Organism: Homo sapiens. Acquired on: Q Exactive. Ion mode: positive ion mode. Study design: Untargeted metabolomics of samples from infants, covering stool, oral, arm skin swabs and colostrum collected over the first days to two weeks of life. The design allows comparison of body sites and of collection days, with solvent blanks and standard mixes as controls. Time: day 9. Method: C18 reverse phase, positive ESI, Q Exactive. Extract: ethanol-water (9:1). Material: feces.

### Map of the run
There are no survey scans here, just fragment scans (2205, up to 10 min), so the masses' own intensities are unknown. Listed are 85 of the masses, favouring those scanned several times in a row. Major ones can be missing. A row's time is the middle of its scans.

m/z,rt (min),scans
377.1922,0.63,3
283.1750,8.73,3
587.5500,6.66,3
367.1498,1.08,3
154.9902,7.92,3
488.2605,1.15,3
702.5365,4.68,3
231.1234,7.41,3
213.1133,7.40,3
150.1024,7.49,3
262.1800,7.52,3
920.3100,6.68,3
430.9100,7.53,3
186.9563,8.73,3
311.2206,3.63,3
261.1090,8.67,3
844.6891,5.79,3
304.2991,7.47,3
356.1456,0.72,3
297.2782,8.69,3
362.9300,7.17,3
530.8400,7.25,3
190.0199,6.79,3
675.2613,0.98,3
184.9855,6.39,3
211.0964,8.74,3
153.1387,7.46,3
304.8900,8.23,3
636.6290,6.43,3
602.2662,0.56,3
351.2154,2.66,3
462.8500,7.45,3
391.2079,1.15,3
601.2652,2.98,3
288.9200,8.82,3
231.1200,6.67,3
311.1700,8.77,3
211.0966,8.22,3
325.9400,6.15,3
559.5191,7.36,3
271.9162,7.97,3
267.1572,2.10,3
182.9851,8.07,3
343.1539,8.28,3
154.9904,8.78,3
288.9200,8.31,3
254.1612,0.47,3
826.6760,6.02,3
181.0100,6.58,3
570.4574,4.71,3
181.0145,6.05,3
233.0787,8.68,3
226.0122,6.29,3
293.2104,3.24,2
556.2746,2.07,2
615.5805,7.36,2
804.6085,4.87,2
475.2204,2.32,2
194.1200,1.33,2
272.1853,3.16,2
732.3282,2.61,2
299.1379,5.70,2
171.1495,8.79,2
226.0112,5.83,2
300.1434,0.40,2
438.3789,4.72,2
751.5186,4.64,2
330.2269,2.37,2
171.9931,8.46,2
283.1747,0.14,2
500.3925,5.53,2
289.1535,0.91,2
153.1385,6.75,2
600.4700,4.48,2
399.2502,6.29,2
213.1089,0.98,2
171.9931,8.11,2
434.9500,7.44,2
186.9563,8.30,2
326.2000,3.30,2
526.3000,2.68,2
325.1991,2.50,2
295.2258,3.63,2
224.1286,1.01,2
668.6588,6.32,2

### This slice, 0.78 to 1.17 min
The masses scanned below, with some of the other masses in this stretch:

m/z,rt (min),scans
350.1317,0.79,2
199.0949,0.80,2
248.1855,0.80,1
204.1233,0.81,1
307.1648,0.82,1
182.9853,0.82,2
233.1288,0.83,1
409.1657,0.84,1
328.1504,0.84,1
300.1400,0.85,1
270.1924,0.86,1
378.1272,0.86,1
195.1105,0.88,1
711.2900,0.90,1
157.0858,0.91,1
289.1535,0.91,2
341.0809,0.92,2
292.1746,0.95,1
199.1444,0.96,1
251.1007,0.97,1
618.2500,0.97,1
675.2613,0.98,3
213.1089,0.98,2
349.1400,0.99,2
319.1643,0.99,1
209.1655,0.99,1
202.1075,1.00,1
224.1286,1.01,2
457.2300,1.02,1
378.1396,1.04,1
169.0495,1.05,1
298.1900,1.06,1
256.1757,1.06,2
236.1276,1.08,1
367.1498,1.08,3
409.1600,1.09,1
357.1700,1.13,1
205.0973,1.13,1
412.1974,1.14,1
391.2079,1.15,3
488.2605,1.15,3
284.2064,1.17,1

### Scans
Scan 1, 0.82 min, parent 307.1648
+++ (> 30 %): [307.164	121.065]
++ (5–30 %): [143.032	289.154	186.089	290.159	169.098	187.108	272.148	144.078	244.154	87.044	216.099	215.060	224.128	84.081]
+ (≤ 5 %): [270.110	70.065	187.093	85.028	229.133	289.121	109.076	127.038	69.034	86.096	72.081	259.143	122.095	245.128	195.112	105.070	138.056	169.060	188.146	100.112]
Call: Tentative composition C16H23N2O4+.
Assigned peaks:
  m/z 307.164 precursor
  m/z 289.154 C16H21N2O3+
  m/z 259.143 C15H19N2O2+
  m/z 245.128 C14H17N2O2+
  m/z 229.133 C14H17N2O+
  m/z 224.128 C12H18NO3+
  m/z 195.112 C10H15N2O2+
  m/z 187.108 C8H15N2O3+
  m/z 169.098 C8H13N2O2+
  m/z 169.060 C7H9N2O3+
  m/z 138.056 C7H8NO2+
  m/z 127.038 C6H7O3+
  m/z 121.065 C8H9O+
  m/z 109.076 C6H9N2+
  m/z 105.070 C8H9+
  m/z 100.112 C6H14N+
  m/z 87.044 C4H7O2+
  m/z 86.096 C5H12N+
  m/z 85.028 C4H5O2+
  m/z 84.081 C5H10N+
  m/z 72.081 C4H10N+
  m/z 70.065 C4H8N+
  m/z 69.034 C4H5O+

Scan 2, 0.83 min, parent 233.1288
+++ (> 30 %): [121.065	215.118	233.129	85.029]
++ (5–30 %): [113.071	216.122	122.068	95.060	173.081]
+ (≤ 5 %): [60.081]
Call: C13H17N2O2+; most likely C13H16N2O2 as [M+H]+. No structure assigned. Likely class: Phenols.
Assigned peaks:
  m/z 233.129 precursor
  m/z 215.118 C13H15N2O+
  m/z 121.065 C8H9O+
  m/z 113.071 C5H9N2O+
  m/z 95.060 C5H7N2+
  m/z 85.029 C4H5O2+
  m/z 60.081 C3H10N+

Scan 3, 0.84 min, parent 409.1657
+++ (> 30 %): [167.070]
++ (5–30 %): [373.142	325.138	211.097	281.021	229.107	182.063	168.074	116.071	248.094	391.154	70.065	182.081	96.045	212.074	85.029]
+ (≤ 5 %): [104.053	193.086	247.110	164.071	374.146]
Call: Low-mass fragments fit 116.071 C5H10NO2+, 85.029 C4H5O2+, 70.065 C4H8N+. Formula candidates: C16H29N2O8S+, score 0.08.

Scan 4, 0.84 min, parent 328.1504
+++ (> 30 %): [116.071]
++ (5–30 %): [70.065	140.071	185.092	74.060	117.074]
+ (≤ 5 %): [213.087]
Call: C14H22N3O6+; most likely C14H21N3O6 as [M+H]+. No structure assigned.
Assigned peaks:
  m/z 213.087 C9H13N2O4+
  m/z 185.092 C8H13N2O3+
  m/z 140.071 C7H10NO2+
  m/z 116.071 C5H10NO2+
  m/z 74.060 C3H8NO+
  m/z 70.065 C4H8N+
Ranked candidates:
  CC(O)C(NC(=O)C1CCC(=O)N1)C(=O)N1CCCC1C(=O)O as [M+H]+ (in silico): 16%
  Glu-Thr-Pro, CC(O)C(NC(=O)C(N)CCC(=O)O)C(=O)N1CCCC1C(=O)O as [M+H-H2O]+: 5%
  other: 79%

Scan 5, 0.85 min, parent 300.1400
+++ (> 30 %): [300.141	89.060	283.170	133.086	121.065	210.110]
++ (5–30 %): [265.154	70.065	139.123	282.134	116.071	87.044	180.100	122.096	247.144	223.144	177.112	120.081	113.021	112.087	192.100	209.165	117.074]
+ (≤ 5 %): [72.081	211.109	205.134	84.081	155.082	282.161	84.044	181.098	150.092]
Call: Low-mass fragments fit 122.096 C8H12N+, 120.081 C8H10N+, 89.060 C4H9O2+, 87.044 C4H7O2+, 72.081 C4H10N+, 70.065 C4H8N+. Possible markers: 89.060 (polyethylene glycol unit), 70.065 (proline immonium).

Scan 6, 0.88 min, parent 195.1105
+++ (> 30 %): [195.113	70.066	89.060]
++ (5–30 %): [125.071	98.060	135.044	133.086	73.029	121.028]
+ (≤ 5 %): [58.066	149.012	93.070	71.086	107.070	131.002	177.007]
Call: Low-mass fragments fit 89.060 C4H9O2+, 73.029 C3H5O2+, 71.086 C5H11+, 70.066 C4H8N+, 58.066 C3H8N+. Possible markers: 89.060 (polyethylene glycol unit), 70.066 (proline immonium).

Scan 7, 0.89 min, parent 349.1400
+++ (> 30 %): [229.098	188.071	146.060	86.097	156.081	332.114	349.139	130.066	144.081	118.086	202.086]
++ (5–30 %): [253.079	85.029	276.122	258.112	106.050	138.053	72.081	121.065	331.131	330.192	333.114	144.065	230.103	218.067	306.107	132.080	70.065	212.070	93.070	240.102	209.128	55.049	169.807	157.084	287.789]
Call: The ion is C17H21N2O6+. Likely class: Carboxylic acids and derivatives.
Assigned peaks:
  m/z 349.139 precursor
  m/z 332.114 C17H18NO6+
  m/z 331.131 C17H19N2O5+
  m/z 276.122 C15H18NO4+
  m/z 258.112 C15H16NO3+
  m/z 240.102 C15H14NO2+
  m/z 229.098 C13H13N2O2+
  m/z 218.067 C8H12NO6+
  m/z 212.070 C13H10NO2+
  m/z 209.128 C11H17N2O2+
  m/z 202.086 C12H12NO2+
  m/z 188.071 C11H10NO2+
  m/z 156.081 C11H10N+
  m/z 146.060 C9H8NO+
  m/z 144.081 C10H10N+
  m/z 144.065 C6H10NO3+
  m/z 132.080 C9H10N+
  m/z 130.066 C9H8N+
  m/z 121.065 C8H9O+
  m/z 118.086 C5H12NO2+
  m/z 106.050 C3H8NO3+
  m/z 93.070 C7H9+
  m/z 86.097 C5H12N+
  m/z 85.029 C4H5O2+
  m/z 72.081 C4H10N+
  m/z 70.065 C4H8N+

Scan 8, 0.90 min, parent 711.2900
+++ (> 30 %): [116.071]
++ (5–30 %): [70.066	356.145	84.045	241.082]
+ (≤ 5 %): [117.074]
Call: Low-mass fragments fit 116.071 C5H10NO2+, 84.045 C4H6NO+, 70.066 C4H8N+.

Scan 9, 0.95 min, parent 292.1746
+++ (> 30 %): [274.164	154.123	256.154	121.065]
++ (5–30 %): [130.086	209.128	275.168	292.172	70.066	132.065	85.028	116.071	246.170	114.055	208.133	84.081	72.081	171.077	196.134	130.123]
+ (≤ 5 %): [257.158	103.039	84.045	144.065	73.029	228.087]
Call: C13H26NO6+; most likely C13H25NO6 as [M+H]+. No structure assigned.
Assigned peaks:
  m/z 274.164 C13H24NO5+
  m/z 256.154 C13H22NO4+
  m/z 246.170 C12H24NO4+
  m/z 208.133 C12H18NO2+
  m/z 196.134 C11H18NO2+
  m/z 154.123 C9H16NO+
  m/z 144.065 C6H10NO3+
  m/z 132.065 C5H10NO3+
  m/z 130.123 C7H16NO+
  m/z 130.086 C6H12NO2+
  m/z 121.065 C8H9O+
  m/z 116.071 C5H10NO2+
  m/z 114.055 C5H8NO2+
  m/z 103.039 C4H7O3+
  m/z 85.028 C4H5O2+
  m/z 84.081 C5H10N+
  m/z 84.045 C4H6NO+
  m/z 73.029 C3H5O2+
  m/z 72.081 C4H10N+
  m/z 70.066 C4H8N+
Ranked candidates for C13H25NO6 [M+H]+:
  CCCCCCC(=O)NC(C=O)C(O)C(O)C(O)CO: 33%
  CCCCCC1(O)OC(CO)C(O)C(O)C1NC(C)=O: 4%
  CCCCCCC(=O)NC1C(O)OC(CO)C(O)C1O (in silico): 3%
  other: 60%

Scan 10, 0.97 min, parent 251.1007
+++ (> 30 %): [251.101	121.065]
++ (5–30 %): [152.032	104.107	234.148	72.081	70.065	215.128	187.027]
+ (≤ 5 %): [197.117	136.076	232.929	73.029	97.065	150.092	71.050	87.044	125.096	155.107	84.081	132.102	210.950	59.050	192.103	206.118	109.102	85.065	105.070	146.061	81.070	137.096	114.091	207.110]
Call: The ion is C10H16N2NaO4+. Likely class: Carboxylic acids and derivatives. This ion alone may not settle the call.
Assigned peaks:
  m/z 251.101 precursor
  m/z 207.110 C9H16N2NaO2+
  m/z 155.107 C9H15O2+
  m/z 152.032 C5H7NNaO3+
  m/z 150.092 C9H12NO+
  m/z 146.061 C9H8NO+
  m/z 137.096 C9H13O+
  m/z 136.076 C8H10NO+
  m/z 132.102 C6H14NO2+
  m/z 125.096 C8H13O+
  m/z 121.065 C8H9O+
  m/z 114.091 C6H12NO+
  m/z 109.102 C8H13+
  m/z 105.070 C8H9+
  m/z 104.107 C5H14NO+
  m/z 97.065 C6H9O+
  m/z 87.044 C4H7O2+
  m/z 85.065 C5H9O+
  m/z 84.081 C5H10N+
  m/z 81.070 C6H9+
  m/z 73.029 C3H5O2+
  m/z 72.081 C4H10N+
  m/z 71.050 C4H7O+
  m/z 70.065 C4H8N+
  m/z 59.050 C3H7O+

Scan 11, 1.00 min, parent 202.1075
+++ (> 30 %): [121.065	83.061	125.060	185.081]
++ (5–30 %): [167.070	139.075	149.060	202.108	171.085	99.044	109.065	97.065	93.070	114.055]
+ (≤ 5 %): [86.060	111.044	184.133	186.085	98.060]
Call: C9H16NO4+; most likely C9H12O4 as [M+NH4]+. No structure assigned.
Assigned peaks:
  m/z 202.108 precursor
  m/z 185.081 C9H13O4+
  m/z 167.070 C9H11O3+
  m/z 149.060 C9H9O2+
  m/z 139.075 C8H11O2+
  m/z 125.060 C7H9O2+
  m/z 121.065 C8H9O+
  m/z 111.044 C6H7O2+
  m/z 109.065 C7H9O+
  m/z 99.044 C5H7O2+
  m/z 97.065 C6H9O+
  m/z 93.070 C7H9+

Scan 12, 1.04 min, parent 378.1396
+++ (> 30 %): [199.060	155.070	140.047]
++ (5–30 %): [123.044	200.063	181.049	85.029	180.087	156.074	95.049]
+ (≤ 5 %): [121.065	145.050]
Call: Glucosyringic acid, COc1cc(C(=O)O)cc(OC)c1OC1OC(CO)C(O)C(O)C1O or a close isomer (C15H20O10, [M+NH4]+). Likely class: Tannins.
Assigned peaks:
  m/z 199.060 C9H11O5+
  m/z 181.049 C9H9O4+
  m/z 180.087 C6H14NO5+
  m/z 155.070 C8H11O3+
  m/z 145.050 C6H9O4+
  m/z 140.047 C7H8O3+•
  m/z 123.044 C7H7O2+
  m/z 121.065 C8H9O+
  m/z 95.049 C6H7O+
  m/z 85.029 C4H5O2+
Ranked candidates for C15H20O10 [M+NH4]+:
  Glucosyringic acid, COc1cc(C(=O)O)cc(OC)c1OC1OC(CO)C(O)C(O)C1O: 40%
  Benzoic acid + 1O, 2MeO, O-Hex, COc1cc(C(=O)OC2OC(CO)C(O)C(O)C2O)cc(OC)c1O: 12%
  other: 48%

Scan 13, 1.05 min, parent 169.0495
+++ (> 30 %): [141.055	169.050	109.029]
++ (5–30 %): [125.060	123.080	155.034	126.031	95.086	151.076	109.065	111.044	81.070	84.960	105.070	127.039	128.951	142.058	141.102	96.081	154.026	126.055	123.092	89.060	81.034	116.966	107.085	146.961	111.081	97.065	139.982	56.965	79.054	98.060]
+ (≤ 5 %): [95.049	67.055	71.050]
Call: C8H9O4+; most likely C8H8O4 as [M+H]+. No structure assigned.
Assigned peaks:
  m/z 169.050 precursor
  m/z 155.034 C7H7O4+
  m/z 141.055 C7H9O3+
  m/z 127.039 C6H7O3+
  m/z 126.031 C6H6O3+•
  m/z 125.060 C7H9O2+
  m/z 111.044 C6H7O2+
  m/z 109.029 C6H5O2+
  m/z 97.065 C6H9O+
  m/z 95.049 C6H7O+
  m/z 81.070 C6H9+
  m/z 81.034 C5H5O+
  m/z 79.054 C6H7+
  m/z 71.050 C4H7O+
  m/z 67.055 C5H7+
Ranked candidates for C8H8O4 [M+H]+:
  2,6-Dimethoxyquinone, COC1=CC(=O)C=C(OC)C1=O: 18%
  2,5-Dimethoxy-1,4-benzoquinone, COC1=CC(=O)C(OC)=CC1=O: 14%
  4,5-dimethoxycyclohexa-3,5-diene-1,2-dione, COC1=CC(=O)C(=O)C=C1OC: 5%
  3,5-dimethoxycyclohexa-3,5-diene-1,2-dione, COC1=CC(=O)C(=O)C(OC)=C1: 4%
  other: 59%

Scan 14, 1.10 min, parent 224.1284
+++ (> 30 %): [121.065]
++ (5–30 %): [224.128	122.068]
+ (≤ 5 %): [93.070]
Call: The ion is C12H18NO3+.
Assigned peaks:
  m/z 224.128 precursor
  m/z 121.065 C8H9O+
  m/z 93.070 C7H9+

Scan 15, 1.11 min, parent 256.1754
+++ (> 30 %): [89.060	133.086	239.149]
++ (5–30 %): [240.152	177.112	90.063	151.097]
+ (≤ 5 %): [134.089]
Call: pentaethylene glycol, OCCOCCOCCOCCOCCO; C10H22O6, [M+NH4]+. No standard was run. Likely class: Organooxygen compounds.
Assigned peaks:
  m/z 239.149 C10H23O6+
  m/z 177.112 C8H17O4+
  m/z 151.097 C6H15O4+
  m/z 133.086 C6H13O3+
  m/z 89.060 C4H9O2+
Ranked candidates for C10H22O6 [M+NH4]+:
  pentaethylene glycol, OCCOCCOCCOCCOCCO: 91%
  other: 9%

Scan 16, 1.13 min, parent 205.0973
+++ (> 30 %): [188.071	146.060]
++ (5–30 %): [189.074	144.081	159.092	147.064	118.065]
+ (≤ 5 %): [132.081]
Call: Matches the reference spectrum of Tryptophan. Formula C11H12N2O2, ion [M+H]+, structure NC(Cc1c[nH]c2ccccc12)C(=O)O. The spectrum does not separate it from O=C(O)CNCc1c[nH]c2ccccc12. Belongs to Organoheterocyclic compounds > Indoles and derivatives.
Assigned peaks:
  m/z 188.071 C11H10NO2+
  m/z 159.092 C10H11N2+
  m/z 146.060 C9H8NO+
  m/z 144.081 C10H10N+
  m/z 132.081 C9H10N+
  m/z 118.065 C8H8N+

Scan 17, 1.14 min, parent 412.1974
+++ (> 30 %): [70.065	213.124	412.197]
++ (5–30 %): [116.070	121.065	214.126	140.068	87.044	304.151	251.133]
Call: Low-mass fragments fit 121.065 C8H9O+, 116.070 C5H10NO2+, 87.044 C4H7O2+, 70.065 C4H8N+. Possible markers: 70.065 (proline immonium).

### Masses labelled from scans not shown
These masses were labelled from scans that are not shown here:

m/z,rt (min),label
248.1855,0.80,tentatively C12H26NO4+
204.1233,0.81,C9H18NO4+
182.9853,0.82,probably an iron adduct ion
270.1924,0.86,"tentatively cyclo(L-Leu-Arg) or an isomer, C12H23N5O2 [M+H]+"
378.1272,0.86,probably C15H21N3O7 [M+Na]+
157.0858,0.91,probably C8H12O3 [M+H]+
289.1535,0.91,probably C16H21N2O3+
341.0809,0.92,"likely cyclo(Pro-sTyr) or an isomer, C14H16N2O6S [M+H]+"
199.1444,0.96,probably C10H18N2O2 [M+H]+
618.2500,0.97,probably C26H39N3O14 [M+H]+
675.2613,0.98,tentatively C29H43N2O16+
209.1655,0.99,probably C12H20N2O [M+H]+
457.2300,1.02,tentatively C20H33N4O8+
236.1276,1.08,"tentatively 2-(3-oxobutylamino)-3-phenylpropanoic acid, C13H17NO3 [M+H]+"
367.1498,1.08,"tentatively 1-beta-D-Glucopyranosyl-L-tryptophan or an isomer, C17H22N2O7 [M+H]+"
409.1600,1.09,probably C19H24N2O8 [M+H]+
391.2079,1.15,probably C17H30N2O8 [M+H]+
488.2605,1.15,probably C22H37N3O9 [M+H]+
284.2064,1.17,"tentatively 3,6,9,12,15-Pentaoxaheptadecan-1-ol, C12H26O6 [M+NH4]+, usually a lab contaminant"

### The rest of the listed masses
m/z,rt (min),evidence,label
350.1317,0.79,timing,probably [M+Na]+ of the molecule that gives 328.1504 (C14H21N3O6)
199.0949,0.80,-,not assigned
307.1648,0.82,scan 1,tentatively C16H23N2O4+
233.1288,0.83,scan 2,probably C13H16N2O2 [M+H]+
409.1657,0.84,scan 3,not assigned
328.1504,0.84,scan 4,probably C14H21N3O6 [M+H]+
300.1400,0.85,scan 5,not assigned
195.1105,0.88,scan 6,not assigned
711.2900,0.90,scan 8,not assigned
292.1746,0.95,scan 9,probably C13H25NO6 [M+H]+
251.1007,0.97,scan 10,probably C10H16N2NaO4+
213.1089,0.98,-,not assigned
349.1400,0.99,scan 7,C17H21N2O6+
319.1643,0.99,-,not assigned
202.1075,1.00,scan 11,probably C9H12O4 [M+NH4]+
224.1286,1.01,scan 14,C12H18NO3+
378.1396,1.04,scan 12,"Glucosyringic acid or an isomer, C15H20O10 [M+NH4]+"
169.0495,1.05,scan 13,probably C8H8O4 [M+H]+
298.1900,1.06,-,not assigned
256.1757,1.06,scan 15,"pentaethylene glycol, C10H22O6 [M+NH4]+, usually a lab contaminant"
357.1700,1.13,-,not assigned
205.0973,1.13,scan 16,"putatively Tryptophan or an isomer, C11H12N2O2 [M+H]+"
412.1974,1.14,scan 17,not assigned

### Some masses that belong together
- At 0.84 min, 2 masses probably come from one molecule, C14H21N3O6: 328.1504 [M+H]+ and 350.1317 [M+Na]+.